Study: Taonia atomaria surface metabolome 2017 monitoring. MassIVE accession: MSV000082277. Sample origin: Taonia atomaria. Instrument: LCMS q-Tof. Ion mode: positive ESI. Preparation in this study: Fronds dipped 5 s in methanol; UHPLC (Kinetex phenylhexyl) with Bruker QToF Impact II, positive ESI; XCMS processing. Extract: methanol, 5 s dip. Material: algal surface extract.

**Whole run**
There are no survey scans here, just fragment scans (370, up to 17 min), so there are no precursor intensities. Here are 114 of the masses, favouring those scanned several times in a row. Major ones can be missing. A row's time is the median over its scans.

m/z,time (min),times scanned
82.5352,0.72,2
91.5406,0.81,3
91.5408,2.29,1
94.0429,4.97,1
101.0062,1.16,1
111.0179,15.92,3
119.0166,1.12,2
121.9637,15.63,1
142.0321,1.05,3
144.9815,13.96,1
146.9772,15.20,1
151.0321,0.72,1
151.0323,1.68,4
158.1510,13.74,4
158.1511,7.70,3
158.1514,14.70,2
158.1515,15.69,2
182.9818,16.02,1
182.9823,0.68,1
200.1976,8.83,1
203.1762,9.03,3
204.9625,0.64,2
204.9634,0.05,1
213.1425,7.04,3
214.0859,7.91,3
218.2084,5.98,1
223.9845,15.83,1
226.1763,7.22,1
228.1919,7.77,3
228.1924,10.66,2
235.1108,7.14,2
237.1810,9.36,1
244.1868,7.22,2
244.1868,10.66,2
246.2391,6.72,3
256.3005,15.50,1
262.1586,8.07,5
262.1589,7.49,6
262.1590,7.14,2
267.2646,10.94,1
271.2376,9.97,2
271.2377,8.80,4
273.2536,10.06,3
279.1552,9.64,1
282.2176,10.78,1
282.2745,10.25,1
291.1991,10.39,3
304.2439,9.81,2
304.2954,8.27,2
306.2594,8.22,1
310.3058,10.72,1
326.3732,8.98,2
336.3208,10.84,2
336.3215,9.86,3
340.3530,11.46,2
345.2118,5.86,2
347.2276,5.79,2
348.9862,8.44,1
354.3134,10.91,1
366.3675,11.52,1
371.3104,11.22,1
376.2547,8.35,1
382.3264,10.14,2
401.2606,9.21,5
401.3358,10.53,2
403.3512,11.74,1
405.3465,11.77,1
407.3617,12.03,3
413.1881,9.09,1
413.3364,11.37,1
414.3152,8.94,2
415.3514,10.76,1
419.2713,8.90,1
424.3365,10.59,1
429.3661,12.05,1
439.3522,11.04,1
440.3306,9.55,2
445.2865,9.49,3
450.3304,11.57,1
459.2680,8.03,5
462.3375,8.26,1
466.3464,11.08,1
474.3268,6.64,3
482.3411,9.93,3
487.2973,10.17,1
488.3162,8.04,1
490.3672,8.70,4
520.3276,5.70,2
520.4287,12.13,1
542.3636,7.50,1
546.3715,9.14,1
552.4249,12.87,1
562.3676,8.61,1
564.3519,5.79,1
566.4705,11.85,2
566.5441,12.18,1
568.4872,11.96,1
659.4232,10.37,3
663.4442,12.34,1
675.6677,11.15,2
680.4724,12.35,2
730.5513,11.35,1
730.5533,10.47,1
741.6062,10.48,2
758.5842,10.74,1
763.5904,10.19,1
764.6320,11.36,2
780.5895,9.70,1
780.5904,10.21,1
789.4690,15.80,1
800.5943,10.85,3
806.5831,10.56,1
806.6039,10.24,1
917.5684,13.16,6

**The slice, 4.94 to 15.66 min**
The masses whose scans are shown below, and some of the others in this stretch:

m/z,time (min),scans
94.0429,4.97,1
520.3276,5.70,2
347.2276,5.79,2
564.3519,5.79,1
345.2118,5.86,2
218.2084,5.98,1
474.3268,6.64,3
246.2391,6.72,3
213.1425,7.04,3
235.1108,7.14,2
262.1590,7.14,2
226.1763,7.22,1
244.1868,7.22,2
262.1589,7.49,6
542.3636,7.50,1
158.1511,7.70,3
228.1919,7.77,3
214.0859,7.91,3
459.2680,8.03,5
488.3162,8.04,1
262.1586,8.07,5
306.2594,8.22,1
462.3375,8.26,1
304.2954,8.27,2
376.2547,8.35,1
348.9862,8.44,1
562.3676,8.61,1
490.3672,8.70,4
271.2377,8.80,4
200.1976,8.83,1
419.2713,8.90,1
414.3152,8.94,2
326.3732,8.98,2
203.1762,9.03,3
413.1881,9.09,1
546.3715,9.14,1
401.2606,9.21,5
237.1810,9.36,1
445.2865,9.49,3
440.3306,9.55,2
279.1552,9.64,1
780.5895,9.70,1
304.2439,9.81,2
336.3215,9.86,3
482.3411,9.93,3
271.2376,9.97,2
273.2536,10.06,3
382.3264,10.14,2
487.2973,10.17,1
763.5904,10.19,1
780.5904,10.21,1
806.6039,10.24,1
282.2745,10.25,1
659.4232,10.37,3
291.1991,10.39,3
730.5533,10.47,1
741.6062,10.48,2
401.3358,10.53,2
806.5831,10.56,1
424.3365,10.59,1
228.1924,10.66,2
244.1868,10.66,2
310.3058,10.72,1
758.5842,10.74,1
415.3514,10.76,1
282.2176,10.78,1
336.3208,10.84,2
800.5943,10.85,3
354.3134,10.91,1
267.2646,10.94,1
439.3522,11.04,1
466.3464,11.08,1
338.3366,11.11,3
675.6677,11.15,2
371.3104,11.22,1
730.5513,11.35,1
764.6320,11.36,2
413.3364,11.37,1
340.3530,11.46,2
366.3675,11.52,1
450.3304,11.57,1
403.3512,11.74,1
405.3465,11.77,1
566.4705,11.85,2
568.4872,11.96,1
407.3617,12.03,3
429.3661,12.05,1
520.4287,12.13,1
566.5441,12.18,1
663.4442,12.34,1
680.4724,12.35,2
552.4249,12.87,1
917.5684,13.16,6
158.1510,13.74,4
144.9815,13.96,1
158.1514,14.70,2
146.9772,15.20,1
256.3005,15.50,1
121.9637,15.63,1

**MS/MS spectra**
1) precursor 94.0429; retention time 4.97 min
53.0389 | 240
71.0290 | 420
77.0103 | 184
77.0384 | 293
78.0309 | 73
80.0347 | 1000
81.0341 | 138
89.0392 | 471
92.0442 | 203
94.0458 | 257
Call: Low-mass fragments fit 81.0341 C5H5O+, 77.0384 C6H5+, 53.0389 C4H5+.

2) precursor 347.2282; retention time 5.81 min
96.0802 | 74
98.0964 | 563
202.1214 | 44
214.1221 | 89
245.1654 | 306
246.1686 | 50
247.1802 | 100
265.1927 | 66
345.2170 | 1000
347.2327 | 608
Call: Low-mass fragments fit 98.0964 C6H12N+, 96.0802 C6H10N+. Ranked ion formulas (unconfirmed): C20H31N2O3+, score 0.14.

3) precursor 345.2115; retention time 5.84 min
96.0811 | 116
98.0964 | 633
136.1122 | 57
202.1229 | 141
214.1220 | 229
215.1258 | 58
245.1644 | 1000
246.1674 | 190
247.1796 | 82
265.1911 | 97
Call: Low-mass fragments fit 136.1122 C9H14N+, 98.0964 C6H12N+, 96.0811 C6H10N+.

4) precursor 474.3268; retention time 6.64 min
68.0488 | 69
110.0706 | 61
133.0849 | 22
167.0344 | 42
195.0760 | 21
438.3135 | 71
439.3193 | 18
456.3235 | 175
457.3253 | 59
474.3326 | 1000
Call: Low-mass fragments fit 110.0706 C5H8N3+, 68.0488 C4H6N+. Possible markers: 110.0706 (histidine immonium).

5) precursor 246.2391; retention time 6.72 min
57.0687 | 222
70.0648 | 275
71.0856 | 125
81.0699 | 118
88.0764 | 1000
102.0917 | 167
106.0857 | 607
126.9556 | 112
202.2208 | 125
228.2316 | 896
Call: Composition C14H32NO2+; not identified further.
Peak formulas, by exact mass: 71.0856 C5H11+ | 81.0699 C6H9+ | 228.2316 C14H30NO+ loss of H2O

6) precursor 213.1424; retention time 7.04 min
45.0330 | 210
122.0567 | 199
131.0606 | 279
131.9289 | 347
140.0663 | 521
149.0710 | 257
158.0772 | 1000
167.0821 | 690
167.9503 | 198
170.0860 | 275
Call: Unassigned.

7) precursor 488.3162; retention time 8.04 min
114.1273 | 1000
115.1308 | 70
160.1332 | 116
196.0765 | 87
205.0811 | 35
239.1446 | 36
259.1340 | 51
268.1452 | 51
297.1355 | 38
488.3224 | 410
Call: Low-mass fragments fit 160.1332 C8H18NO2+, 114.1273 C7H16N+.

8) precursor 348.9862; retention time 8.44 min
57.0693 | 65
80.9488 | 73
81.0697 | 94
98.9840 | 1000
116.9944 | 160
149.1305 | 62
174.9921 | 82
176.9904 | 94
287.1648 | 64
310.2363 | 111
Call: Low-mass fragments fit 81.0697 C6H9+, 57.0693 C4H9+.

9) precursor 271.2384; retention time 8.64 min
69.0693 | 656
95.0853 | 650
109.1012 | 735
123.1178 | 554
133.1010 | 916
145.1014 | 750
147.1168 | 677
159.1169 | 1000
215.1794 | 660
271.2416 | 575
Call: Ion formula probably C20H31+.
Peak formulas, by exact mass: 69.0693 C5H9+ | 95.0853 C7H11+ | 109.1012 C8H13+ | 133.1010 C10H13+ | 145.1014 C11H13+ | 147.1168 C11H15+ | 159.1169 C12H15+ | 215.1794 C16H23+ loss of C4H8 | 271.2416 C20H31+ precursor

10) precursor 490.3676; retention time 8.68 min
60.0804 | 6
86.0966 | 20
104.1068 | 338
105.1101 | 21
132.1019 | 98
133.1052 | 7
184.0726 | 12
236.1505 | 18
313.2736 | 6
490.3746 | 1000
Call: Likely LDGCC 16:0, CCCCCCCCCCCCCCCC(=O)OCC(O)COC(OCC[N+](C)(C)C)C(=O)[O-] or a close isomer (C26H51NO7, [M+H]+).
Peak formulas, by exact mass: 86.0966 C5H12N+ | 104.1068 C5H14NO+ | 132.1019 C6H14NO2+ | 236.1505 C10H22NO5+ | 490.3746 C26H52NO7+ precursor

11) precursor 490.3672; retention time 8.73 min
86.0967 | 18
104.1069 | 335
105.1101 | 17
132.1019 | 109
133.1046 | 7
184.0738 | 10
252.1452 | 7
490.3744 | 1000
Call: Likely LDGCC 16:0, CCCCCCCCCCCCCCCC(=O)OCC(O)COC(OCC[N+](C)(C)C)C(=O)[O-] or a close isomer (C26H51NO7, [M+H]+).
Peak formulas, by exact mass: 86.0967 C5H12N+ | 104.1069 C5H14NO+ | 132.1019 C6H14NO2+ | 490.3744 C26H52NO7+ precursor

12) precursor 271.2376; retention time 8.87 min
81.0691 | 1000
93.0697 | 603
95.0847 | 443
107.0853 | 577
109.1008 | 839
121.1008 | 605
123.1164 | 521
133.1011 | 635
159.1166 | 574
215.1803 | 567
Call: Low-mass fragments fit 123.1164 C9H15+, 121.1008 C9H13+, 109.1008 C8H13+, 107.0853 C8H11+, 95.0847 C7H11+, 93.0697 C7H9+, 81.0691 C6H9+.

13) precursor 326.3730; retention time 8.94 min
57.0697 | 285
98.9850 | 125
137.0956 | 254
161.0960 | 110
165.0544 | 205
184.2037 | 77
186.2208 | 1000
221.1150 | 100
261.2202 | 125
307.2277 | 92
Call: Low-mass fragments fit 57.0697 C4H9+.

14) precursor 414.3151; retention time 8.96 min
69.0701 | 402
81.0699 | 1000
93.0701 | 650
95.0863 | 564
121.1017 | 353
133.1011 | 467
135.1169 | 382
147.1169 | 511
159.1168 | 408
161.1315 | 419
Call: C23H44NO5+; most likely C23H40O5 as [M+NH4]+. No structure assigned. Likely class: Prenol lipids.
Peak formulas, by exact mass: 69.0701 C5H9+ | 81.0699 C6H9+ | 93.0701 C7H9+ | 95.0863 C7H11+ | 121.1017 C9H13+ | 133.1011 C10H13+ | 135.1169 C10H15+ | 147.1169 C11H15+ | 159.1168 C12H15+ | 161.1315 C12H17+

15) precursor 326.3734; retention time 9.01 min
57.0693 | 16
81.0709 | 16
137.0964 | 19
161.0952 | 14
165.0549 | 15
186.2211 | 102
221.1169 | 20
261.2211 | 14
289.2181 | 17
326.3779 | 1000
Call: Low-mass fragments fit 57.0693 C4H9+.

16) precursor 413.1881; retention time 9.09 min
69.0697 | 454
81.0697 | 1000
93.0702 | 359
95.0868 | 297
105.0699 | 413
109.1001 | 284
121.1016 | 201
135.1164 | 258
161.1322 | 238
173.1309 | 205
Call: Low-mass fragments fit 161.1322 C12H17+, 135.1164 C10H15+, 121.1016 C9H13+, 105.0699 C8H9+, 93.0702 C7H9+, 81.0697 C6H9+, 69.0697 C5H9+. Ranked ion formulas (unconfirmed): C19H29N2O8+, score 0.29. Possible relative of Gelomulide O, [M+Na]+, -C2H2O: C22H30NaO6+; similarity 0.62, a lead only.

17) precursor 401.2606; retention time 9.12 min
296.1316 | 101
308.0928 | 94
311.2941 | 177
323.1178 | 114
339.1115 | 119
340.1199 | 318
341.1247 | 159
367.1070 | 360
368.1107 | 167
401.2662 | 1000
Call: Unknown.

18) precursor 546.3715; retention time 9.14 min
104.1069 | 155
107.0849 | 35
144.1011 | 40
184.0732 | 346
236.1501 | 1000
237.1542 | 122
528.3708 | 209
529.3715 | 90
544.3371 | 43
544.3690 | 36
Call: Level 3: LDGTS 22:6 | C32H51NO6 | [M+H]+. The chain is known only by its carbons and double bonds.
Peak formulas, by exact mass: 236.1501 C10H22NO5+ | 528.3708 C32H50NO5+ loss of H2O

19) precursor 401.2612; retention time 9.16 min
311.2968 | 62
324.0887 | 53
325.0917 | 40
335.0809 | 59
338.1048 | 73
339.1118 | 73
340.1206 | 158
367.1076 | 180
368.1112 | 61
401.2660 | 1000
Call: No annotation.

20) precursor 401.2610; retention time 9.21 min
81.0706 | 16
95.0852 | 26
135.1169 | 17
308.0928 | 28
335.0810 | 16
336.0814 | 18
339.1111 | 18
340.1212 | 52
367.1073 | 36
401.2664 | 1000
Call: Low-mass fragments fit 135.1169 C10H15+, 95.0852 C7H11+, 81.0706 C6H9+.

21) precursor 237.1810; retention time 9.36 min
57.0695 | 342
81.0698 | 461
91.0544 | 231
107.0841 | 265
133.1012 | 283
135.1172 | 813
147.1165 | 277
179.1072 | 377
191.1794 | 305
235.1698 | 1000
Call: Low-mass fragments fit 57.0695 C4H9+.

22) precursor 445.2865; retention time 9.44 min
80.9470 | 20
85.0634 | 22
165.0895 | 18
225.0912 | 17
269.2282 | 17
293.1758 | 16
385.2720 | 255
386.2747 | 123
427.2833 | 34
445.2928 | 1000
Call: C25H42NaO5+; most likely C25H42O5 as [M+Na]+. No structure assigned. This scan alone may not settle the call.
Peak formulas, by exact mass: 165.0895 C8H14NaO2+ | 293.1758 C17H25O4+ | 385.2720 C23H38NaO3+ loss of C2H4O2 | 427.2833 C25H40NaO4+ loss of H2O | 445.2928 C25H42NaO5+ precursor

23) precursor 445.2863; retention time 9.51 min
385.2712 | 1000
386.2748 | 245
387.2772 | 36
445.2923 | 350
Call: C25H42NaO5+; most likely C25H42O5 as [M+Na]+. No structure assigned.
Peak formulas, by exact mass: 385.2712 C23H38NaO3+ loss of C2H4O2 | 445.2923 C25H42NaO5+ precursor

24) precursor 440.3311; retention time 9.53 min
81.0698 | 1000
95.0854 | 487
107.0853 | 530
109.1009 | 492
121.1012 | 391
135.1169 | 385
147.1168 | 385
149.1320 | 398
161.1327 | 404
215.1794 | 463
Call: Elutes with scan 22, and together they fit one molecule, C25H42O5, as [M+Na]+ there and [M+NH4]+ here. That would make the ion C25H46NO5+.
Peak formulas, by exact mass: 81.0698 C6H9+ | 95.0854 C7H11+ | 107.0853 C8H11+ | 109.1009 C8H13+ | 121.1012 C9H13+ | 135.1169 C10H15+ | 147.1168 C11H15+ | 149.1320 C11H17+ | 161.1327 C12H17+ | 215.1794 C16H23+

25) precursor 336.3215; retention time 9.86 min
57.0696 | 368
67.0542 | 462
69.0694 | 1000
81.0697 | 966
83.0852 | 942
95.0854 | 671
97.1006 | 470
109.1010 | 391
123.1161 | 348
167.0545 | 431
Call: Composition C22H42NO+; not identified further.
Peak formulas, by exact mass: 57.0696 C4H9+ | 67.0542 C5H7+ | 69.0694 C5H9+ | 81.0697 C6H9+ | 83.0852 C6H11+ | 95.0854 C7H11+ | 97.1006 C7H13+ | 109.1010 C8H13+ | 123.1161 C9H15+

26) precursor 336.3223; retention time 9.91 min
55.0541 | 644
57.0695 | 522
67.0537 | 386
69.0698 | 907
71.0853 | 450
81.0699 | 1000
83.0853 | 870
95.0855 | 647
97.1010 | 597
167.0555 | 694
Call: Composition C22H42NO+; not identified further.
Peak formulas, by exact mass: 55.0541 C4H7+ | 57.0695 C4H9+ | 67.0537 C5H7+ | 69.0698 C5H9+ | 71.0853 C5H11+ | 81.0699 C6H9+ | 83.0853 C6H11+ | 95.0855 C7H11+ | 97.1010 C7H13+

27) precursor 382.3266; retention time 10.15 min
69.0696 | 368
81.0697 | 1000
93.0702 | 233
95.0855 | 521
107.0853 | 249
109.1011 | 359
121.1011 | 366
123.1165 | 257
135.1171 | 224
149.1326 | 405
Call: C23H44NO3+; most likely C23H40O3 as [M+NH4]+. No structure assigned. Likely class: Prenol lipids.
Peak formulas, by exact mass: 69.0696 C5H9+ | 81.0697 C6H9+ | 93.0702 C7H9+ | 95.0855 C7H11+ | 107.0853 C8H11+ | 109.1011 C8H13+ | 121.1011 C9H13+ | 123.1165 C9H15+ | 135.1171 C10H15+ | 149.1326 C11H17+

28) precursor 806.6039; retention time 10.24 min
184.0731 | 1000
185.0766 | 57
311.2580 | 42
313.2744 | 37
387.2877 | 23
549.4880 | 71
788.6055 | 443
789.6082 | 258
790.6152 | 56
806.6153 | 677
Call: Level 4: C47H85NO7P+.
Peak formulas, by exact mass: 184.0731 C5H15NO4P+ | 311.2580 C19H35O3+ | 549.4880 C35H65O4+

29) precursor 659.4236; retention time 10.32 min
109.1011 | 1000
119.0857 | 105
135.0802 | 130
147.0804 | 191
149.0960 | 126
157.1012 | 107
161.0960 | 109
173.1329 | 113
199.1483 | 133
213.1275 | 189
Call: Likely Fucoxanthin, CC(=O)OC1CC(C)(C)C(=C=CC(C)=CC=CC(C)=CC=CC=C(C)C=CC=C(C)C(=O)CC23OC2(C)CC(O)CC3(C)C)C(C)(O)C1 (C42H58O6, [M+H]+). Likely class: Prenol lipids.
Peak formulas, by exact mass: 109.1011 C8H13+ | 119.0857 C9H11+ | 135.0802 C9H11O+ | 147.0804 C10H11O+ | 149.0960 C10H13O+ | 157.1012 C12H13+ | 161.0960 C11H13O+ | 173.1329 C13H17+ | 199.1483 C15H19+ | 213.1275 C15H17O+
Structure candidates for C42H58O6 [M+H]+, most likely first: Fucoxanthin, CC(=O)OC1CC(C)(C)C(=C=CC(C)=CC=CC(C)=CC=CC=C(C)C=CC=C(C)C(=O)CC23OC2(C)CC(O)CC3(C)C)C(C)(O)C1, p=0.86 | something else, p=0.14

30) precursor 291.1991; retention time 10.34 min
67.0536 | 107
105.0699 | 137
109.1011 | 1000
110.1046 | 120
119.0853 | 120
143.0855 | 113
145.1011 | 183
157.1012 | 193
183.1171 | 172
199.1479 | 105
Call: Low-mass fragments fit 67.0536 C5H7+.

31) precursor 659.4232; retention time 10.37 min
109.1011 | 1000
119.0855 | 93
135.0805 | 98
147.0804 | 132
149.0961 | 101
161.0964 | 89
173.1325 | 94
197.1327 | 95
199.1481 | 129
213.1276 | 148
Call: Likely Fucoxanthin, CC(=O)OC1CC(C)(C)C(=C=CC(C)=CC=CC(C)=CC=CC=C(C)C=CC=C(C)C(=O)CC23OC2(C)CC(O)CC3(C)C)C(C)(O)C1 (C42H58O6, [M+H]+). Likely class: Prenol lipids.
Peak formulas, by exact mass: 109.1011 C8H13+ | 119.0855 C9H11+ | 135.0805 C9H11O+ | 147.0804 C10H11O+ | 149.0961 C10H13O+ | 161.0964 C11H13O+ | 173.1325 C13H17+ | 197.1327 C15H17+ | 199.1481 C15H19+ | 213.1276 C15H17O+
Structure candidates for C42H58O6 [M+H]+, most likely first: Fucoxanthin, CC(=O)OC1CC(C)(C)C(=C=CC(C)=CC=CC(C)=CC=CC=C(C)C=CC=C(C)C(=O)CC23OC2(C)CC(O)CC3(C)C)C(C)(O)C1, p=0.86 | something else, p=0.14

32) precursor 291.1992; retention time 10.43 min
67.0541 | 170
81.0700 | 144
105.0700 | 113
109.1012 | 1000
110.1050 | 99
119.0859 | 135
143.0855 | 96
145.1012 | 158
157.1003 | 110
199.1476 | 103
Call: Low-mass fragments fit 81.0700 C6H9+, 67.0541 C5H7+.

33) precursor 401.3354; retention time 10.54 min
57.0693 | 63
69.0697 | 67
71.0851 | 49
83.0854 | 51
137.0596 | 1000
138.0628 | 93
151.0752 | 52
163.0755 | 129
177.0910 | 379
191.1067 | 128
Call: Composition C27H45O2+; not identified further. Likely class: Prenol lipids.
Peak formulas, by exact mass: 57.0693 C4H9+ | 69.0697 C5H9+ | 71.0851 C5H11+ | 83.0854 C6H11+ | 137.0596 C8H9O2+ | 151.0752 C9H11O2+ | 163.0755 C10H11O2+ | 177.0910 C11H13O2+ | 191.1067 C12H15O2+

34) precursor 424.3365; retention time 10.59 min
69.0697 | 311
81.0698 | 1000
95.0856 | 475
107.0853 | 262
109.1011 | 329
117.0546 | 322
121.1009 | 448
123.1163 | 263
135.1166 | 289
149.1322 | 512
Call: C25H46NO4+; most likely C25H42O4 as [M+NH4]+. No structure assigned. Likely class: Prenol lipids.
Peak formulas, by exact mass: 69.0697 C5H9+ | 81.0698 C6H9+ | 95.0856 C7H11+ | 107.0853 C8H11+ | 109.1011 C8H13+ | 117.0546 C5H9O3+ | 121.1009 C9H13+ | 123.1163 C9H15+ | 135.1166 C10H15+ | 149.1322 C11H17+

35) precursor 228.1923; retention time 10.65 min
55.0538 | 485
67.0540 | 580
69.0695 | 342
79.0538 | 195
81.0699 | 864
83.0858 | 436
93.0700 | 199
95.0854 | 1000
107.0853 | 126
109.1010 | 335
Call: Composition C13H26NO2+; not identified further.
Peak formulas, by exact mass: 55.0538 C4H7+ | 67.0540 C5H7+ | 69.0695 C5H9+ | 79.0538 C6H7+ | 81.0699 C6H9+ | 83.0858 C6H11+ | 93.0700 C7H9+ | 95.0854 C7H11+ | 107.0853 C8H11+ | 109.1010 C8H13+

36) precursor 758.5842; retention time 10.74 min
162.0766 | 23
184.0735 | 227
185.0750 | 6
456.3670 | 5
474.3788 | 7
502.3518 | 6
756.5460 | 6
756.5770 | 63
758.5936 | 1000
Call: Ranked ion formulas (unconfirmed): C46H80NO7+, score 0.22.

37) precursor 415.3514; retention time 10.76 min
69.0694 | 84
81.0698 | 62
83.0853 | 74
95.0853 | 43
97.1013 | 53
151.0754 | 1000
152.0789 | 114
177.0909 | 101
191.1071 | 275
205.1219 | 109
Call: Ion formula probably C28H47O2+. Likely class: Prenol lipids.
Peak formulas, by exact mass: 69.0694 C5H9+ | 81.0698 C6H9+ | 83.0853 C6H11+ | 95.0853 C7H11+ | 97.1013 C7H13+ | 151.0754 C9H11O2+ | 177.0909 C11H13O2+ | 191.1071 C12H15O2+ | 205.1219 C13H17O2+
Structure candidates for C28H46O2 [M+H]+, most likely first: CC(C)=CCCC(C)CCCC(C)CCCC1(C)CCc2cc(O)c(C)c(C)c2O1, p=0.28 | CC(C)=CCCC(C)CCCC(C)CCCC1(C)CCc2c(C)c(O)cc(C)c2O1, p=0.13 | something else, p=0.59

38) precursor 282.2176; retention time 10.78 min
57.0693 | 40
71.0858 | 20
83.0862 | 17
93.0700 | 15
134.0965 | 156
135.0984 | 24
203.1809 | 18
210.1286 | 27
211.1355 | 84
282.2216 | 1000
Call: Composition C20H28N+; not identified further.
Peak formulas, by exact mass: 57.0693 C4H9+ | 71.0858 C5H11+ | 83.0862 C6H11+ | 93.0700 C7H9+ | 134.0965 C9H12N+ | 210.1286 C15H16N+ loss of C5H12 | 211.1355 C15H17N+• | 282.2216 C20H28N+ precursor
Structure candidates for C20H27N [M+H]+, most likely first: DBDPA, CC(C)(C)c1ccc(Nc2ccc(C(C)(C)C)cc2)cc1, p=0.09 | N-phenyl-4-(2,4,4-trimethylpentan-2-yl)aniline, CC(C)(C)CC(C)(C)c1ccc(Nc2ccccc2)cc1, p=0.05 | something else, p=0.86

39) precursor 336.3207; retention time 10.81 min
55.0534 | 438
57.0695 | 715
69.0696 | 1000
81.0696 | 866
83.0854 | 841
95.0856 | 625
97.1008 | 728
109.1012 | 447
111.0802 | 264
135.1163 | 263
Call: Composition C22H42NO+; not identified further.
Peak formulas, by exact mass: 55.0534 C4H7+ | 57.0695 C4H9+ | 69.0696 C5H9+ | 81.0696 C6H9+ | 83.0854 C6H11+ | 95.0856 C7H11+ | 97.1008 C7H13+ | 109.1012 C8H13+ | 111.0802 C7H11O+ | 135.1163 C10H15+

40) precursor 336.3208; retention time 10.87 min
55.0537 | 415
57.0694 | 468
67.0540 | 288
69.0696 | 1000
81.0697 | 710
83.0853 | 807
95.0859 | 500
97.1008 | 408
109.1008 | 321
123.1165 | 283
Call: A weak lead: FA 22:2 amide, C22H41NO, [M+H]+.
Peak formulas, by exact mass: 55.0537 C4H7+ | 57.0694 C4H9+ | 67.0540 C5H7+ | 69.0696 C5H9+ | 81.0697 C6H9+ | 83.0853 C6H11+ | 95.0859 C7H11+ | 97.1008 C7H13+ | 109.1008 C8H13+ | 123.1165 C9H15+

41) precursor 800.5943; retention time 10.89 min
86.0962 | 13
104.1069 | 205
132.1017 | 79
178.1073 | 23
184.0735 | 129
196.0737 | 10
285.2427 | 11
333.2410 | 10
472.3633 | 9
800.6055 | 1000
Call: Low-mass fragments fit 104.1069 C5H14NO+, 86.0962 C5H12N+. Possible markers: 104.1069 (choline).

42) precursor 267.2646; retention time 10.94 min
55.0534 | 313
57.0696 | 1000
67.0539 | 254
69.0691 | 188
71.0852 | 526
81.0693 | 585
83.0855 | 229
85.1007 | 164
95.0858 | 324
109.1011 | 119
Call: Composition C18H35O+; not identified further.
Peak formulas, by exact mass: 55.0534 C4H7+ | 57.0696 C4H9+ | 67.0539 C5H7+ | 69.0691 C5H9+ | 71.0852 C5H11+ | 81.0693 C6H9+ | 83.0855 C6H11+ | 85.1007 C6H13+ | 95.0858 C7H11+ | 109.1011 C8H13+
Structure candidates for C18H34O [M+H]+, most likely first: octadec-1-yn-3-ol, C#CC(O)CCCCCCCCCCCCCCC, p=0.05 | octadec-1-en-5-one, C=CCCC(=O)CCCCCCCCCCCCC, p=0.05 | octadec-17-en-6-one, C=CCCCCCCCCCCC(=O)CCCCC, p=0.04 | something else, p=0.86

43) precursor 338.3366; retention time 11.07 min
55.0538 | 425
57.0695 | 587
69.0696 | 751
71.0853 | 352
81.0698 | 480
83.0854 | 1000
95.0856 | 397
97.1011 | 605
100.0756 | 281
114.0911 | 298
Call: A weak lead: FA 22:1 amide, C22H43NO, [M+H]+.
Peak formulas, by exact mass: 55.0538 C4H7+ | 57.0695 C4H9+ | 69.0696 C5H9+ | 71.0853 C5H11+ | 81.0698 C6H9+ | 83.0854 C6H11+ | 95.0856 C7H11+ | 97.1011 C7H13+ | 100.0756 C5H10NO+ | 114.0911 C6H12NO+

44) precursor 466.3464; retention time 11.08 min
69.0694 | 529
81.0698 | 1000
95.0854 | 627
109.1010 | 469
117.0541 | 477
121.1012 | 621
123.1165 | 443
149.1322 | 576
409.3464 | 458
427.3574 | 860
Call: C27H48NO5+; most likely C27H44O5 as [M+NH4]+. No structure assigned. Likely class: Prenol lipids.
Peak formulas, by exact mass: 69.0694 C5H9+ | 81.0698 C6H9+ | 95.0854 C7H11+ | 109.1010 C8H13+ | 117.0541 C5H9O3+ | 121.1012 C9H13+ | 123.1165 C9H15+ | 149.1322 C11H17+
Structure candidates for C27H44O5 [M+NH4]+, most likely first: CC(=O)OCC(COCC=C(C)CCC=C(C)CCC=C(C)CCC=C(C)C)OC(C)=O, p=0.36 | something else, p=0.64

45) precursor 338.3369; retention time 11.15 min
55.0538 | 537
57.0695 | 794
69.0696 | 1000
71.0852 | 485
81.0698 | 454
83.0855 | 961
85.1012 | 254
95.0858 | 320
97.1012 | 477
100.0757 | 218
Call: A weak lead: FA 22:1 amide, C22H43NO, [M+H]+.
Peak formulas, by exact mass: 55.0538 C4H7+ | 57.0695 C4H9+ | 69.0696 C5H9+ | 71.0852 C5H11+ | 81.0698 C6H9+ | 83.0855 C6H11+ | 85.1012 C6H13+ | 95.0858 C7H11+ | 97.1012 C7H13+ | 100.0757 C5H10NO+

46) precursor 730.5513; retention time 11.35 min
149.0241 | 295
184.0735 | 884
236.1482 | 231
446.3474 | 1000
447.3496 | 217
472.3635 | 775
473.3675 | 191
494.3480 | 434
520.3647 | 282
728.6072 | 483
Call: Unknown.

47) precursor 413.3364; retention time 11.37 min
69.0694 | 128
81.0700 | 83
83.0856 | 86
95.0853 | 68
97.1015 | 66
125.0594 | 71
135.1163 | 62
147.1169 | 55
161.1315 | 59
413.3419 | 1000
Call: Ion formula probably C28H45O2+.
Peak formulas, by exact mass: 69.0694 C5H9+ | 81.0700 C6H9+ | 83.0856 C6H11+ | 95.0853 C7H11+ | 97.1015 C7H13+ | 125.0594 C7H9O2+ | 135.1163 C10H15+ | 147.1169 C11H15+ | 161.1315 C12H17+ | 413.3419 C28H45O2+ precursor

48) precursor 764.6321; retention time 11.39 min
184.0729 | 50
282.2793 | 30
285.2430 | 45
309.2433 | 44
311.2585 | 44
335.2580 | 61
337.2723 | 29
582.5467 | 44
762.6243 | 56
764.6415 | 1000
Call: No annotation.

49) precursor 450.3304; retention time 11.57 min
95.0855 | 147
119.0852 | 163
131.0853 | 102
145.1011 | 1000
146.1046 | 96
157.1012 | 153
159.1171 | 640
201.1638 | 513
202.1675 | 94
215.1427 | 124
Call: Low-mass fragments fit 159.1171 C12H15+, 157.1012 C12H13+, 145.1011 C11H13+, 131.0853 C10H11+, 119.0852 C9H11+, 95.0855 C7H11+. Ranked ion formulas (unconfirmed): C25H44N3O4+, score 0.12.

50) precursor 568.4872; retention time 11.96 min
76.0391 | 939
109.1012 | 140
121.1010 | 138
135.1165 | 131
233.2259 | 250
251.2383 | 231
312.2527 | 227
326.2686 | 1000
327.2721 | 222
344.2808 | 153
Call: C34H66NO5+; most likely C34H65NO5 as [M+H]+. No structure assigned. Likely class: Carboxylic acids and derivatives.
Peak formulas, by exact mass: 76.0391 C2H6NO2+ | 109.1012 C8H13+ | 121.1010 C9H13+ | 135.1165 C10H15+ | 233.2259 C17H29+ | 312.2527 C18H34NO3+ | 326.2686 C19H36NO3+ | 344.2808 C19H38NO4+
Structure candidates for C34H65NO5 [M+H]+, most likely first: CC(C)CCCCCCCCCCCC(=O)OC(CCCCCCCCCCCC(C)C)CC(=O)NCC(=O)O, p=0.48 | something else, p=0.52

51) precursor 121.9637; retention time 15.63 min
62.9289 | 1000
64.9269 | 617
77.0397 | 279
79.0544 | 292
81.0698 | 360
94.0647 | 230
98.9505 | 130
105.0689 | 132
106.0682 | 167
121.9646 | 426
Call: Not annotated.

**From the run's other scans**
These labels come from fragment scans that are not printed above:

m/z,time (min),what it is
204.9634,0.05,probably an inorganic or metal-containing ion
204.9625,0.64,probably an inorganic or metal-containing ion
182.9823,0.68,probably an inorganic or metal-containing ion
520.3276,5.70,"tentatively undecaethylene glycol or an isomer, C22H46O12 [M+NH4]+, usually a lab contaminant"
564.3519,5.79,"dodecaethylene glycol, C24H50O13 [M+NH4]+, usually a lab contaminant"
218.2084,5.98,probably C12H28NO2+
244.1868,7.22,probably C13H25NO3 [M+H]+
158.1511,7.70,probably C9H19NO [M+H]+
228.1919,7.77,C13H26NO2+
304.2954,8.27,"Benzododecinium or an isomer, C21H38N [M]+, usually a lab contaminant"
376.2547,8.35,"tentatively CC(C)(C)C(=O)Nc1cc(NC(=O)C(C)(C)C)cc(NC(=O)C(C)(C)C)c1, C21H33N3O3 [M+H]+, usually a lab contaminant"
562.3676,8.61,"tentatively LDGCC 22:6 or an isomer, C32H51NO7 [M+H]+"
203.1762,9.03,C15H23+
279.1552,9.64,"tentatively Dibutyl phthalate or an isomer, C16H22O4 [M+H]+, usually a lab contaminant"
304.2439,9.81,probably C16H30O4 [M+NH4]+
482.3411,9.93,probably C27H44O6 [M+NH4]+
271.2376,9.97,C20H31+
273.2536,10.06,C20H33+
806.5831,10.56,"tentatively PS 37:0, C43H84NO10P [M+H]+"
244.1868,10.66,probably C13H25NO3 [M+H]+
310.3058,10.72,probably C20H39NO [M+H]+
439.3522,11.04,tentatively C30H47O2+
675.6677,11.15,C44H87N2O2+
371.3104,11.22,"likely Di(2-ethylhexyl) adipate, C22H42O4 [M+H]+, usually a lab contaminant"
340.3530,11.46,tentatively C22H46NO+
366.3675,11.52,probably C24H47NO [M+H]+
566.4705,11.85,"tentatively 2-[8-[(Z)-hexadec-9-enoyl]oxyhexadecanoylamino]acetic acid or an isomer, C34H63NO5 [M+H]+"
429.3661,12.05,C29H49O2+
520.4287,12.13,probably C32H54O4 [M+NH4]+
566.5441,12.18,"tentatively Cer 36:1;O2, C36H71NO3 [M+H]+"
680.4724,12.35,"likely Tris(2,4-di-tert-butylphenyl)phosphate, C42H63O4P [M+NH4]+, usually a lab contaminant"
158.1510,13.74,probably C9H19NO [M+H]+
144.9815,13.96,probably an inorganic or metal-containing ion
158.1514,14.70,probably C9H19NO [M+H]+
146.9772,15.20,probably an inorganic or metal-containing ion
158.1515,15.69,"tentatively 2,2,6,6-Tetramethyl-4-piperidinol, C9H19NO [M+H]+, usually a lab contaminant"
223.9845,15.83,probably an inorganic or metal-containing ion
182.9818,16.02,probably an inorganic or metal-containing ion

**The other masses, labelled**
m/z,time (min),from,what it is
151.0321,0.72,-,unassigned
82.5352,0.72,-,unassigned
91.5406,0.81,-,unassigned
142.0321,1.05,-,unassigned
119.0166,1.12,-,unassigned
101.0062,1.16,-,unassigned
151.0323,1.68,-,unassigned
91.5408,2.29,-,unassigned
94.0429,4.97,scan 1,unassigned
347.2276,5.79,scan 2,unassigned
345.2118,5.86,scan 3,unassigned
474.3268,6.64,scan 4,unassigned
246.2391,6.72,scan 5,C14H32NO2+
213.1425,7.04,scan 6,unassigned
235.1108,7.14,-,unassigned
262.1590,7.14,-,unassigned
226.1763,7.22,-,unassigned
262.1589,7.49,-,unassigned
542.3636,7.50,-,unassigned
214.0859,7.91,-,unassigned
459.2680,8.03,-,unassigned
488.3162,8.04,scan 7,unassigned
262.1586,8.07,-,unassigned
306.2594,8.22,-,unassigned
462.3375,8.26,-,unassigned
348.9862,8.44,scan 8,unassigned
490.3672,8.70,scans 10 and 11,"likely LDGCC 16:0 or an isomer, C26H51NO7 [M+H]+"
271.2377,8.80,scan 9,tentatively C20H31+
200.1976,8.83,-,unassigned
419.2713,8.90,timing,probably [M+Na]+ of the molecule that gives 414.3152 (C23H40O5)
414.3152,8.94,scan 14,probably C23H40O5 [M+NH4]+
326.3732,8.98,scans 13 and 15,unassigned
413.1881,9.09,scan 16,unassigned
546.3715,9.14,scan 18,"LDGTS 22:6, C32H51NO6 [M+H]+"
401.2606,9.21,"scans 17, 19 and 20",unassigned
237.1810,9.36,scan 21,unassigned
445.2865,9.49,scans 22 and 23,probably C25H42O5 [M+Na]+
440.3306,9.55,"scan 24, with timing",probably [M+NH4]+ of the molecule that gives 445.2865 (C25H42O5)
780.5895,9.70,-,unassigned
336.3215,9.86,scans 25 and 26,C22H42NO+
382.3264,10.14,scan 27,probably C23H40O3 [M+NH4]+
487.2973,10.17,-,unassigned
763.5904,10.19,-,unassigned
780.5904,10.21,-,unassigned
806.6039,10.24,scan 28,C47H85NO7P+
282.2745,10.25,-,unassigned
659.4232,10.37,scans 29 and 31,"likely Fucoxanthin, C42H58O6 [M+H]+"
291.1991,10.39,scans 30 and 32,unassigned
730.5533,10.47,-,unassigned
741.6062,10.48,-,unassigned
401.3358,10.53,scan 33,C27H45O2+
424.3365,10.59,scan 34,probably C25H42O4 [M+NH4]+
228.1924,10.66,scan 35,C13H26NO2+
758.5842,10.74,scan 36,unassigned
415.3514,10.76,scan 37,tentatively C28H47O2+
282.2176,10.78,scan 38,C20H28N+
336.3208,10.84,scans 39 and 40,"tentatively FA 22:2 amide, C22H41NO [M+H]+, usually a lab contaminant"
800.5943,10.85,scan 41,unassigned
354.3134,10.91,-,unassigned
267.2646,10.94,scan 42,C18H35O+
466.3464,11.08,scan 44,probably C27H44O5 [M+NH4]+
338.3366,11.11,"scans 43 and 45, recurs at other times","tentatively FA 22:1 amide, C22H43NO [M+H]+, usually a lab contaminant (perhaps background, or a peak's tail)"
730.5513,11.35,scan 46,unassigned
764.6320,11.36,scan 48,unassigned
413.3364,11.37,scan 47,tentatively C28H45O2+
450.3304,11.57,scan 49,unassigned
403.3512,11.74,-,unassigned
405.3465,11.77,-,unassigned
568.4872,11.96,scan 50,probably C34H65NO5 [M+H]+
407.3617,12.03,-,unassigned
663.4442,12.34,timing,"probably [M+H]+ of the molecule that gives 680.4724 (likely Tris(2,4-di-tert-butylphenyl)phosphate), usually a lab contaminant"
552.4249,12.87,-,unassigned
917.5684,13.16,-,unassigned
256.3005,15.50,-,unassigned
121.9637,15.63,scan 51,unassigned
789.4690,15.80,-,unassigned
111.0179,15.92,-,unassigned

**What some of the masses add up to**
- At 8.94 min, 2 masses probably come from one molecule, C23H40O5: 414.3152 [M+NH4]+ and 419.2713 [M+Na]+.
- At 9.49 min, 2 masses probably come from one molecule, C25H42O5: 445.2865 [M+Na]+ and 440.3306 [M+NH4]+.
- At 12.35 min, 2 masses probably come from one molecule, likely Tris(2,4-di-tert-butylphenyl)phosphate (C42H63O4P), usually a lab contaminant: 680.4724 [M+NH4]+ and 663.4442 [M+H]+.